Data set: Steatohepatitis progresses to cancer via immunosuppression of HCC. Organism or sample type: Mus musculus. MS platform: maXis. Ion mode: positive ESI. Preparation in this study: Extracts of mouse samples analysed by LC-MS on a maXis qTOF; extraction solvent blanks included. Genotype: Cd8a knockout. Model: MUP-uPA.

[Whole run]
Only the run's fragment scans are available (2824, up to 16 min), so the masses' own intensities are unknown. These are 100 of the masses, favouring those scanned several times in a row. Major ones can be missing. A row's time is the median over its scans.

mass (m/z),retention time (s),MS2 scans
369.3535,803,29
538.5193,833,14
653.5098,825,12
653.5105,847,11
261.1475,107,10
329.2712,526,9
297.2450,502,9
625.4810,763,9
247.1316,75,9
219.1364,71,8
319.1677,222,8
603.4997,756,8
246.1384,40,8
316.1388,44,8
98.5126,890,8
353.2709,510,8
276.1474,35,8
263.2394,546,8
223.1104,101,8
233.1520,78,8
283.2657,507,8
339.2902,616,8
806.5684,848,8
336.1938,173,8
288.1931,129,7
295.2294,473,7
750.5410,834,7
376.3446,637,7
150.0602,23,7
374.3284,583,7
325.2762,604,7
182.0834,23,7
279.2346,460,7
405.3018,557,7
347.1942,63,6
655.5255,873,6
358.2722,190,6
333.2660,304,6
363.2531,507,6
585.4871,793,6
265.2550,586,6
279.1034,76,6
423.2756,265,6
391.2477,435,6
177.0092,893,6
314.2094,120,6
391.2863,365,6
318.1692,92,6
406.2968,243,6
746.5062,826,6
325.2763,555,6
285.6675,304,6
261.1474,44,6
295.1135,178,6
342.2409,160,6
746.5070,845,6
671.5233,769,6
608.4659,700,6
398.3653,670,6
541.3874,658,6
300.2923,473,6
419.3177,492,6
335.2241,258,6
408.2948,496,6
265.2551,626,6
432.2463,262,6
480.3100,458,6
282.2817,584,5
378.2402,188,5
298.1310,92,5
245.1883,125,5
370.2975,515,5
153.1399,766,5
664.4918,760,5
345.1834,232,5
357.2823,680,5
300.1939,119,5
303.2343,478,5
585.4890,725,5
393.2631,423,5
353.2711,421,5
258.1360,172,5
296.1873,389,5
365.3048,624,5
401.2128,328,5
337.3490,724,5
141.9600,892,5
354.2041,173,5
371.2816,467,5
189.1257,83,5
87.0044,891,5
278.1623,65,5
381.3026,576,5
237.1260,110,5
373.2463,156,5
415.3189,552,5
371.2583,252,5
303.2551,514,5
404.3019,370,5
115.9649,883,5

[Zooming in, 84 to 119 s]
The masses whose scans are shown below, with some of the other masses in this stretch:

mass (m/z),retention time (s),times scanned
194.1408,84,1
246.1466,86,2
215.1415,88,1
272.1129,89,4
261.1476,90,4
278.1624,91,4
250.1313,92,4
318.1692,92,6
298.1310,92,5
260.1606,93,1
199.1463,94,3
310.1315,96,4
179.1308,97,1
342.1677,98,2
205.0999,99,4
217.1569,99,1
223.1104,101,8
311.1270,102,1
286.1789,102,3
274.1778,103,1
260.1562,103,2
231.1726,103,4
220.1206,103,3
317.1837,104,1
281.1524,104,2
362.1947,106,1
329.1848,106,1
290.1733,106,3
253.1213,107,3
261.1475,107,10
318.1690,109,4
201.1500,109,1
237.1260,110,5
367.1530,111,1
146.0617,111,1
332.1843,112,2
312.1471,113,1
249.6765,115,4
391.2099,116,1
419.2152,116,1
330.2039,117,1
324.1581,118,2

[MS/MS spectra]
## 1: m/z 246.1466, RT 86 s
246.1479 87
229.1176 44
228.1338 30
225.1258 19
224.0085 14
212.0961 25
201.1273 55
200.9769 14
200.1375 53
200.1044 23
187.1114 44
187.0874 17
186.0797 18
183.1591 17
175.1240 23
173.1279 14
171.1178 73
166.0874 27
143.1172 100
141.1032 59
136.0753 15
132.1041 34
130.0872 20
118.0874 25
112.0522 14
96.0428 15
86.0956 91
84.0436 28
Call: Tentative composition C10H20N3O4+.

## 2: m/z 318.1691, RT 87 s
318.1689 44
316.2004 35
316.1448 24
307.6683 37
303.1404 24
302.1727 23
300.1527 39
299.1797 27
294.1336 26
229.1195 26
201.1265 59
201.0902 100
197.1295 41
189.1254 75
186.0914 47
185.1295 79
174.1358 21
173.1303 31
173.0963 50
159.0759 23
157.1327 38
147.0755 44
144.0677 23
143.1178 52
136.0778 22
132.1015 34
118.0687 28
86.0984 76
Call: Likely formula C13H23N3O6 ([M+H]+, ion C13H24N3O6+). This scan alone may not settle the call. (p = 0.92).
Peak assignments: 318.1689 = C13H24N3O6+ (precursor); 229.1195 = C10H17N2O4+ (C3H7NO2 lost); 201.1265 = C9H17N2O3+; 201.0902 = C8H13N2O4+; 197.1295 = C10H17N2O2+; 189.1254 = C8H17N2O3+; 186.0914 = C12H12NO+; 185.1295 = C9H17N2O2+; 173.1303 = C8H17N2O2+; 144.0677 = C6H10NO3+; 143.1178 = C7H15N2O+; 136.0778 = C8H10NO+; 132.1015 = C6H14NO2+; 86.0984 = C5H12N+

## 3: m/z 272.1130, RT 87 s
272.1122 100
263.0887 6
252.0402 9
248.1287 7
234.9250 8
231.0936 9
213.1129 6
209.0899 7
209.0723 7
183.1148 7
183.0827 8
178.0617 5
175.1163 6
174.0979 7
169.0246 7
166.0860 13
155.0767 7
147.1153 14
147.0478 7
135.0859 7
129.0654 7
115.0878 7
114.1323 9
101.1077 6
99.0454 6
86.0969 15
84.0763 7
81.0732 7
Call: Tentative composition C10H19NNaO6+. Another ion of the same compound would help confirm this.

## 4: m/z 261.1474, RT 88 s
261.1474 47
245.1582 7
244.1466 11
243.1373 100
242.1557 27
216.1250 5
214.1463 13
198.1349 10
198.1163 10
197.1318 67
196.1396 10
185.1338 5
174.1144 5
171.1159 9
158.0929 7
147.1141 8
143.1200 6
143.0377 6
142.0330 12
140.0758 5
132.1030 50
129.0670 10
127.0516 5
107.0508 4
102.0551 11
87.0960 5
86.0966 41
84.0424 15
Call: Likely formula C11H20N2O5 ([M+H]+, ion C11H21N2O5+). This scan alone may not settle the call. (p = 0.73).
Peak assignments: 261.1474 = C11H21N2O5+ (precursor); 243.1373 = C11H19N2O4+ (H2O lost); 216.1250 = C10H18NO4+ (CH3NO lost); 174.1144 = C8H16NO3+ (C3H5NO2 lost); 147.1141 = C6H15N2O2+; 143.1200 = C7H15N2O+; 132.1030 = C6H14NO2+; 129.0670 = C5H9N2O2+; 127.0516 = C5H7N2O2+; 107.0508 = C7H7O+; 102.0551 = C4H8NO2+; 86.0966 = C5H12N+

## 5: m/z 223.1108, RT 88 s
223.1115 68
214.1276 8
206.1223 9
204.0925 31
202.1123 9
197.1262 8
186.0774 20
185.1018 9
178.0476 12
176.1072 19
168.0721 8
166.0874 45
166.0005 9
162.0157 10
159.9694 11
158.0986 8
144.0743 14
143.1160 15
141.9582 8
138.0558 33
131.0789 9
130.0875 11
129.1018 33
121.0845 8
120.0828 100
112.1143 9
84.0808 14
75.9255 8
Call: [M+H]+ of C11H14N2O3; a weak lead is Glycyl-phenylalanine, NCC(=O)NC(Cc1ccccc1)C(=O)O or something close to it. This scan alone may not settle the call. (p = 0.51).
Peak assignments: 223.1115 = C11H15N2O3+ (precursor); 166.0874 = C9H12NO2+ (C2H3NO lost); 138.0558 = C7H8NO2+ (C4H7NO lost); 130.0875 = C6H12NO2+ (C5H3NO lost); 120.0828 = C8H10N+; 84.0808 = C5H10N+

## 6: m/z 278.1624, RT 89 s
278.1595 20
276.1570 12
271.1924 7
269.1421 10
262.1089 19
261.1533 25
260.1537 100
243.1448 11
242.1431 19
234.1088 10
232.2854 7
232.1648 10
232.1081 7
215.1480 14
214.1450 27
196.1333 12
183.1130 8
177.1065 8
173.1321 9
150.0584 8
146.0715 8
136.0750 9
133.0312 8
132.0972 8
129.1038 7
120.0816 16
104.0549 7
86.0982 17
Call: Likely formula C12H23NO6 ([M+H]+, ion C12H24NO6+). This scan alone may not settle the call. (p = 0.91).
Peak assignments: 260.1537 = C12H22NO5+ (H2O lost); 214.1450 = C11H20NO3+ (CH2O2 + H2O lost); 196.1333 = C11H18NO2+; 120.0816 = C8H10N+; 86.0982 = C5H12N+

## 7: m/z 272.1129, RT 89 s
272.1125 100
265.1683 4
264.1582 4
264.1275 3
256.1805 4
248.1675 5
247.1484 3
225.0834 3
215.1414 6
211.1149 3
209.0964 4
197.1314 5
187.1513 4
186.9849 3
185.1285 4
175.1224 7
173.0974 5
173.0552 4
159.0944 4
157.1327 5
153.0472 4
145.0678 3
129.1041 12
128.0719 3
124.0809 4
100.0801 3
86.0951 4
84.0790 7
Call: Tentative composition C10H19NNaO6+. Another ion of the same compound would help confirm this.

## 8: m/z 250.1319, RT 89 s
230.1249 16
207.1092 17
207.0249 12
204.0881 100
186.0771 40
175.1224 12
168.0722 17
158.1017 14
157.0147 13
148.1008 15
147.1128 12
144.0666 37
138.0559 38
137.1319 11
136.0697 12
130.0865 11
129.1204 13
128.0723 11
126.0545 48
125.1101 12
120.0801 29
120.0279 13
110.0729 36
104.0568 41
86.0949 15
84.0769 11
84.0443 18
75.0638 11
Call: [M+H]+ of C10H19NO6; best candidate, uncertain: CCOC1OC(CO)C(O)C(O)C1NC(C)=O. This scan alone may not settle the call. (p = 0.60).
Peak assignments: 204.0881 = C8H14NO5+ (C2H6O lost); 186.0771 = C8H12NO4+; 144.0666 = C6H10NO3+; 138.0559 = C7H8NO2+; 130.0865 = C6H12NO2+; 128.0723 = C6H10NO2+; 126.0545 = C6H8NO2+; 84.0443 = C4H6NO+
Chance of each structure for C10H19NO6 [M+H]+: CCOC1OC(CO)C(O)C(O)C1NC(C)=O 0.60; COC1OC(CO)C(O)C(OC)C1NC(C)=O 0.03; other 0.37

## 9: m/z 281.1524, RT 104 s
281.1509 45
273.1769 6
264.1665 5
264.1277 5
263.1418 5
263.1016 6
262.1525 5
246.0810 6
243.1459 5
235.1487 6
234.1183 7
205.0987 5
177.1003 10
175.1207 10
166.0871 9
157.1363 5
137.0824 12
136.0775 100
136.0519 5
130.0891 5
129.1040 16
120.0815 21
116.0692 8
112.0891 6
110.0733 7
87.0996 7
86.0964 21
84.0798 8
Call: Likely Tyrosyl-Valine, CC(C)C(NC(=O)C(N)Cc1ccc(O)cc1)C(=O)O or a close isomer (C14H20N2O4, [M+H]+). (p = 0.78). Likely class: Carboxylic acids and derivatives.
Peak assignments: 281.1509 = C14H21N2O4+ (precursor); 263.1418 = C14H19N2O3+ (H2O lost); 205.0987 = C11H13N2O2+ (C3H8O2 lost); 166.0871 = C9H12NO2+; 136.0775 = C8H10NO+; 129.1040 = C6H13N2O+; 120.0815 = C8H10N+; 86.0964 = C5H12N+

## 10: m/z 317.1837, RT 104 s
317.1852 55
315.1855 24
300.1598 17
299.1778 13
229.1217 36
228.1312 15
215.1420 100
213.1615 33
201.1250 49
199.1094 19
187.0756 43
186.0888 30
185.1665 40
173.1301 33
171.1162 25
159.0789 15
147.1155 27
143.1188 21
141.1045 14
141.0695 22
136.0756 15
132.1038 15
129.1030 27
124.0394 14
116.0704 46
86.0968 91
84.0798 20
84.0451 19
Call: Tentative composition C13H25N4O5+. (p = 0.59).
Peak assignments: 317.1852 = C13H25N4O5+ (precursor); 300.1598 = C13H22N3O5+ (NH3 lost); 229.1217 = C10H17N2O4+ (C3H8N2O lost); 215.1420 = C10H19N2O3+; 213.1615 = C11H21N2O2+; 201.1250 = C9H17N2O3+; 199.1094 = C9H15N2O3+; 186.0888 = C7H12N3O3+; 185.1665 = C10H21N2O+; 173.1301 = C8H17N2O2+; 159.0789 = C6H11N2O3+; 143.1188 = C7H15N2O+; 141.1045 = C7H13N2O+; 141.0695 = C11H9+; 132.1038 = C6H14NO2+; 129.1030 = C6H13N2O+; 124.0394 = C6H6NO2+; 86.0968 = C5H12N+; 84.0451 = C4H6NO+

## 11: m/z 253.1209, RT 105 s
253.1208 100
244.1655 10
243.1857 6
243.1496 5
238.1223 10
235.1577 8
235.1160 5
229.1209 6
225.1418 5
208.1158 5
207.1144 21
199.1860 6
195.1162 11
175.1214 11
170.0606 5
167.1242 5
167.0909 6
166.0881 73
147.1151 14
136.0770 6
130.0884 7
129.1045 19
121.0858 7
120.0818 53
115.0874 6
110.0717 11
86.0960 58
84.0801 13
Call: Likely Ser-phe, NC(CO)C(=O)NC(Cc1ccccc1)C(=O)O or a close isomer (C12H16N2O4, [M+H]+). (p = 0.71). Likely class: Carboxylic acids and derivatives.
Peak assignments: 253.1208 = C12H17N2O4+ (precursor); 207.1144 = C11H15N2O2+ (CH2O2 lost); 170.0606 = C11H8NO+; 166.0881 = C9H12NO2+ (C3H5NO2 lost); 136.0770 = C8H10NO+; 130.0884 = C6H12NO2+; 129.1045 = C6H13N2O+; 120.0818 = C8H10N+; 115.0874 = C5H11N2O+; 86.0960 = C5H12N+; 84.0801 = C5H10N+

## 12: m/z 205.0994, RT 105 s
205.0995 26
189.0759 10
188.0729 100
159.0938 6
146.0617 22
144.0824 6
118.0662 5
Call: Composition C11H13N2O2+; not identified further. (p = 1.00). Likely class: Indoles and derivatives.
Peak assignments: 205.0995 = C11H13N2O2+ (precursor); 188.0729 = C11H10NO2+ (NH3 lost); 159.0938 = C10H11N2+ (CH2O2 lost); 146.0617 = C9H8NO+ (C2H5NO lost); 144.0824 = C10H10N+ (CH3NO2 lost); 118.0662 = C8H8N+ (C3H5NO2 lost)

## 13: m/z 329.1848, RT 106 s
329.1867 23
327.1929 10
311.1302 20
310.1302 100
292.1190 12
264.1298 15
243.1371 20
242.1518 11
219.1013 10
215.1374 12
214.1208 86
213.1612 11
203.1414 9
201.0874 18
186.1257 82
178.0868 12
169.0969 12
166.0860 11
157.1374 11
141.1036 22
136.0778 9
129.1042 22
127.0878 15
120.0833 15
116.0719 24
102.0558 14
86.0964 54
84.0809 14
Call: Likely formula C14H24N4O5 ([M+H]+, ion C14H25N4O5+). (p = 0.74).
Peak assignments: 329.1867 = C14H25N4O5+ (precursor); 243.1371 = C11H19N2O4+ (C3H6N2O lost); 242.1518 = C11H20N3O3+ (C3H5NO2 lost); 214.1208 = C9H16N3O3+; 213.1612 = C11H21N2O2+; 203.1414 = C9H19N2O3+; 201.0874 = C8H13N2O4+; 186.1257 = C8H16N3O2+; 178.0868 = C10H12NO2+; 169.0969 = C8H13N2O2+; 141.1036 = C7H13N2O+; 136.0778 = C8H10NO+; 129.1042 = C6H13N2O+; 127.0878 = C6H11N2O+; 116.0719 = C5H10NO2+; 102.0558 = C4H8NO2+; 86.0964 = C5H12N+; 84.0809 = C5H10N+
Chance of each structure for C14H24N4O5 [M+H]+: Asn-Val-Pro, CC(C)C(NC(=O)C(N)CC(N)=O)C(=O)N1CCCC1C(=O)O 0.19; other 0.81

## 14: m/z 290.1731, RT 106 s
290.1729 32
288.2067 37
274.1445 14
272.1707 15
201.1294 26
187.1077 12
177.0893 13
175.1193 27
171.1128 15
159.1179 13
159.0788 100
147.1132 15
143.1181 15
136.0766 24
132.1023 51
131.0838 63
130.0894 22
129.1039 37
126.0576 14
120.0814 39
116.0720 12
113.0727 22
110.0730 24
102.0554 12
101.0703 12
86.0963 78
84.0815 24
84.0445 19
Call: Likely formula C12H23N3O5 ([M+H]+, ion C12H24N3O5+). This scan alone may not settle the call. (p = 0.91).
Peak assignments: 290.1729 = C12H24N3O5+ (precursor); 187.1077 = C8H15N2O3+; 177.0893 = C6H13N2O4+; 171.1128 = C8H15N2O2+; 159.0788 = C6H11N2O3+; 147.1132 = C6H15N2O2+; 143.1181 = C7H15N2O+; 136.0766 = C8H10NO+; 132.1023 = C6H14NO2+; 131.0838 = C5H11N2O2+; 129.1039 = C6H13N2O+; 120.0814 = C8H10N+; 116.0720 = C5H10NO2+; 113.0727 = C5H9N2O+; 110.0730 = C5H8N3+; 102.0554 = C4H8NO2+; 101.0703 = C4H9N2O+; 86.0963 = C5H12N+; 84.0815 = C5H10N+; 84.0445 = C4H6NO+

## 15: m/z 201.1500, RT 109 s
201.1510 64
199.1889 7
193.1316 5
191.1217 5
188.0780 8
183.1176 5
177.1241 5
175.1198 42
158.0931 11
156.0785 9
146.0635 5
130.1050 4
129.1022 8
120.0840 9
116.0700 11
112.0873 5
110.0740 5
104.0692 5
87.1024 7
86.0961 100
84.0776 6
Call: Unassigned.

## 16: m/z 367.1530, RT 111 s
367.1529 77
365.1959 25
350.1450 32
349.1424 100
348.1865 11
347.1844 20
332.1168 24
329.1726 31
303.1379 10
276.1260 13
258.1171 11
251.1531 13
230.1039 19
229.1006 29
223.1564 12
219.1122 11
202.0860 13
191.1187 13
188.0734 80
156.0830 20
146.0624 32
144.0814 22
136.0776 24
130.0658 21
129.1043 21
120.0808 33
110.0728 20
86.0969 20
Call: Likely formula C17H22N2O7 ([M+H]+, ion C17H23N2O7+). This scan alone may not settle the call. (p = 0.74).
Peak assignments: 367.1529 = C17H23N2O7+ (precursor); 349.1424 = C17H21N2O6+ (H2O lost); 332.1168 = C17H18NO6+ (H2O + NH3 lost); 303.1379 = C16H19N2O4+ (CH2O2 + H2O lost); 276.1260 = C15H18NO4+ (C2H5NO3 lost); 230.1039 = C10H16NO5+; 229.1006 = C13H13N2O2+; 202.0860 = C12H12NO2+; 191.1187 = C11H15N2O+; 188.0734 = C11H10NO2+; 156.0830 = C11H10N+; 146.0624 = C9H8NO+; 144.0814 = C10H10N+; 136.0776 = C8H10NO+; 130.0658 = C9H8N+; 129.1043 = C6H13N2O+; 120.0808 = C8H10N+; 86.0969 = C5H12N+
Chance of each structure for C17H22N2O7 [M+H]+: 1-beta-D-Glucopyranosyl-L-tryptophan, NC(Cc1cn(C2OC(CO)C(O)C(O)C2O)c2ccccc12)C(=O)O 0.30; other 0.70

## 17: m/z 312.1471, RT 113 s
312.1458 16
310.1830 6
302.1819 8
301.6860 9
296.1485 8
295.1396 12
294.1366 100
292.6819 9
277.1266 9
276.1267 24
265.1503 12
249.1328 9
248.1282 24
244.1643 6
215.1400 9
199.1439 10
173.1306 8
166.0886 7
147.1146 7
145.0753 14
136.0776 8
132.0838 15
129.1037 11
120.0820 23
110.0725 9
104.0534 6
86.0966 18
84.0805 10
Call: Tentative composition C15H22NO6+. This scan alone may not settle the call. (p = 0.75).
Peak assignments: 312.1458 = C15H22NO6+ (precursor); 294.1366 = C15H20NO5+ (H2O lost); 276.1267 = C15H18NO4+ (2 H2O lost); 248.1282 = C14H18NO3+ (CH2O2 + H2O lost); 166.0886 = C9H12NO2+; 136.0776 = C8H10NO+; 120.0820 = C8H10N+; 86.0966 = C5H12N+; 84.0805 = C5H10N+

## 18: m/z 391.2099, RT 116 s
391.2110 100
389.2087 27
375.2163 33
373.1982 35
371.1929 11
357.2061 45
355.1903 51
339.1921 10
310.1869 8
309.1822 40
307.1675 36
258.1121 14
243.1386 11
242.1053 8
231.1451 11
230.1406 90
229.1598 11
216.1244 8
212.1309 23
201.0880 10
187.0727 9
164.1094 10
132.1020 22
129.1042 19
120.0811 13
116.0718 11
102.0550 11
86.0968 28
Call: Likely formula C17H30N2O8 ([M+H]+, ion C17H31N2O8+). (p = 0.77). Likely class: Carboxylic acids and derivatives.
Peak assignments: 373.1982 = C17H29N2O7+ (H2O lost); 355.1903 = C17H27N2O6+ (2 H2O lost); 309.1822 = C16H25N2O4+; 307.1675 = C16H23N2O4+; 243.1386 = C16H19O2+; 242.1053 = C11H16NO5+; 230.1406 = C11H20NO4+; 229.1598 = C16H21O+; 216.1244 = C10H18NO4+; 212.1309 = C11H18NO3+; 201.0880 = C8H13N2O4+; 187.0727 = C7H11N2O4+; 164.1094 = C10H14NO+; 132.1020 = C6H14NO2+; 129.1042 = C6H13N2O+; 120.0811 = C8H10N+; 116.0718 = C5H10NO2+; 102.0550 = C4H8NO2+; 86.0968 = C5H12N+

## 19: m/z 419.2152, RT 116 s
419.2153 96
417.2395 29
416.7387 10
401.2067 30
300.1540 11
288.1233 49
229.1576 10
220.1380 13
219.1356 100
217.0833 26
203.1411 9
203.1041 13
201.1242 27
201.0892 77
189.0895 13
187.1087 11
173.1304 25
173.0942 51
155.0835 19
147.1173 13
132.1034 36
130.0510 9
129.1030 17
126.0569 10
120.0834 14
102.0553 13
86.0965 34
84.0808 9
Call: Likely formula C17H30N4O8 ([M+H]+, ion C17H31N4O8+). (p = 0.80).
Peak assignments: 419.2153 = C17H31N4O8+ (precursor); 401.2067 = C17H29N4O7+ (H2O lost); 229.1576 = C11H21N2O3+; 219.1356 = C9H19N2O4+; 217.0833 = C8H13N2O5+; 203.1411 = C9H19N2O3+; 203.1041 = C8H15N2O4+; 201.1242 = C9H17N2O3+; 201.0892 = C8H13N2O4+; 189.0895 = C7H13N2O4+; 187.1087 = C8H15N2O3+; 173.1304 = C8H17N2O2+; 173.0942 = C7H13N2O3+; 155.0835 = C7H11N2O2+; 147.1173 = C11H15+; 132.1034 = C6H14NO2+; 130.0510 = C5H8NO3+; 129.1030 = C6H13N2O+; 126.0569 = C6H8NO2+; 102.0553 = C4H8NO2+; 86.0965 = C5H12N+; 84.0808 = C5H10N+

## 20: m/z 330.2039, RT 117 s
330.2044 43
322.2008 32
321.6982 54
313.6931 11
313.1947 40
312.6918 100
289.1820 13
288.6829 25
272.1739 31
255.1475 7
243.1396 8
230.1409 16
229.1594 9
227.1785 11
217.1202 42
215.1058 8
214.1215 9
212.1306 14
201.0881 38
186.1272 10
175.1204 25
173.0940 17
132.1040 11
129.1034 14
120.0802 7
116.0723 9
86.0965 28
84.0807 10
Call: Tentative composition C15H28N3O5+. This scan alone may not settle the call.

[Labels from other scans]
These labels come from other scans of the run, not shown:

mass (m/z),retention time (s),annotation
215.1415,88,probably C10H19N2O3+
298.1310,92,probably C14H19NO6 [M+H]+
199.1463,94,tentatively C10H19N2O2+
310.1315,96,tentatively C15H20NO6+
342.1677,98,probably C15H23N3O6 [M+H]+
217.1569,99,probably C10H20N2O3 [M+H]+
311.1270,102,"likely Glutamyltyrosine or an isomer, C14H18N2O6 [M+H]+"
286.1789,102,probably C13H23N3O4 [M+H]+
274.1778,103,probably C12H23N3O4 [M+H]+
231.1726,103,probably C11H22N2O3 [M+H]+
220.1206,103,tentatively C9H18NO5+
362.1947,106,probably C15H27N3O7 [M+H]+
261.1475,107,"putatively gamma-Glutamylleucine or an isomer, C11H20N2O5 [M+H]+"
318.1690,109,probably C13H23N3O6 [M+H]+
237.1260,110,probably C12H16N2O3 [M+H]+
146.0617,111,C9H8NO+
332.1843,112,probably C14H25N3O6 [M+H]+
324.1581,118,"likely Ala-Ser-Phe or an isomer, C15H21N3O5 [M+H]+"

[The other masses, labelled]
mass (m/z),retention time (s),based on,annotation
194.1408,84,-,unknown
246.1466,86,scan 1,tentatively C10H20N3O4+
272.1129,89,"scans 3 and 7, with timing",probably [M+Na]+ of the molecule that gives 250.1313 (tentatively CCOC1OC(CO)C(O)C(O)C1NC(C)=O)
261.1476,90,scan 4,probably C11H20N2O5 [M+H]+
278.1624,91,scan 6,probably C12H23NO6 [M+H]+
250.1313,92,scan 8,"tentatively CCOC1OC(CO)C(O)C(O)C1NC(C)=O, C10H19NO6 [M+H]+"
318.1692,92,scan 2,probably C13H23N3O6 [M+H]+
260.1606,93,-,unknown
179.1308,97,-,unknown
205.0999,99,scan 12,C11H13N2O2+
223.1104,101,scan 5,"tentatively Glycyl-phenylalanine or an isomer, C11H14N2O3 [M+H]+"
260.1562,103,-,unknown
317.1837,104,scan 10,tentatively C13H25N4O5+
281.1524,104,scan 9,"likely Tyrosyl-Valine or an isomer, C14H20N2O4 [M+H]+"
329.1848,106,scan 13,probably C14H24N4O5 [M+H]+
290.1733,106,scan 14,probably C12H23N3O5 [M+H]+
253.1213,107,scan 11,"likely Ser-phe or an isomer, C12H16N2O4 [M+H]+"
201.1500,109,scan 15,unknown
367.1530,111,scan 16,probably C17H22N2O7 [M+H]+
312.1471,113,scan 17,tentatively C15H22NO6+
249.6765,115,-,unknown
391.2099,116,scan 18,probably C17H30N2O8 [M+H]+
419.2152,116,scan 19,probably C17H30N4O8 [M+H]+
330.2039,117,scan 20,tentatively C15H28N3O5+

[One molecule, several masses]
- At 92 s, 2 masses probably come from one molecule, tentatively CCOC1OC(CO)C(O)C(O)C1NC(C)=O (C10H19NO6): 250.1313 [M+H]+ and 272.1129 [M+Na]+.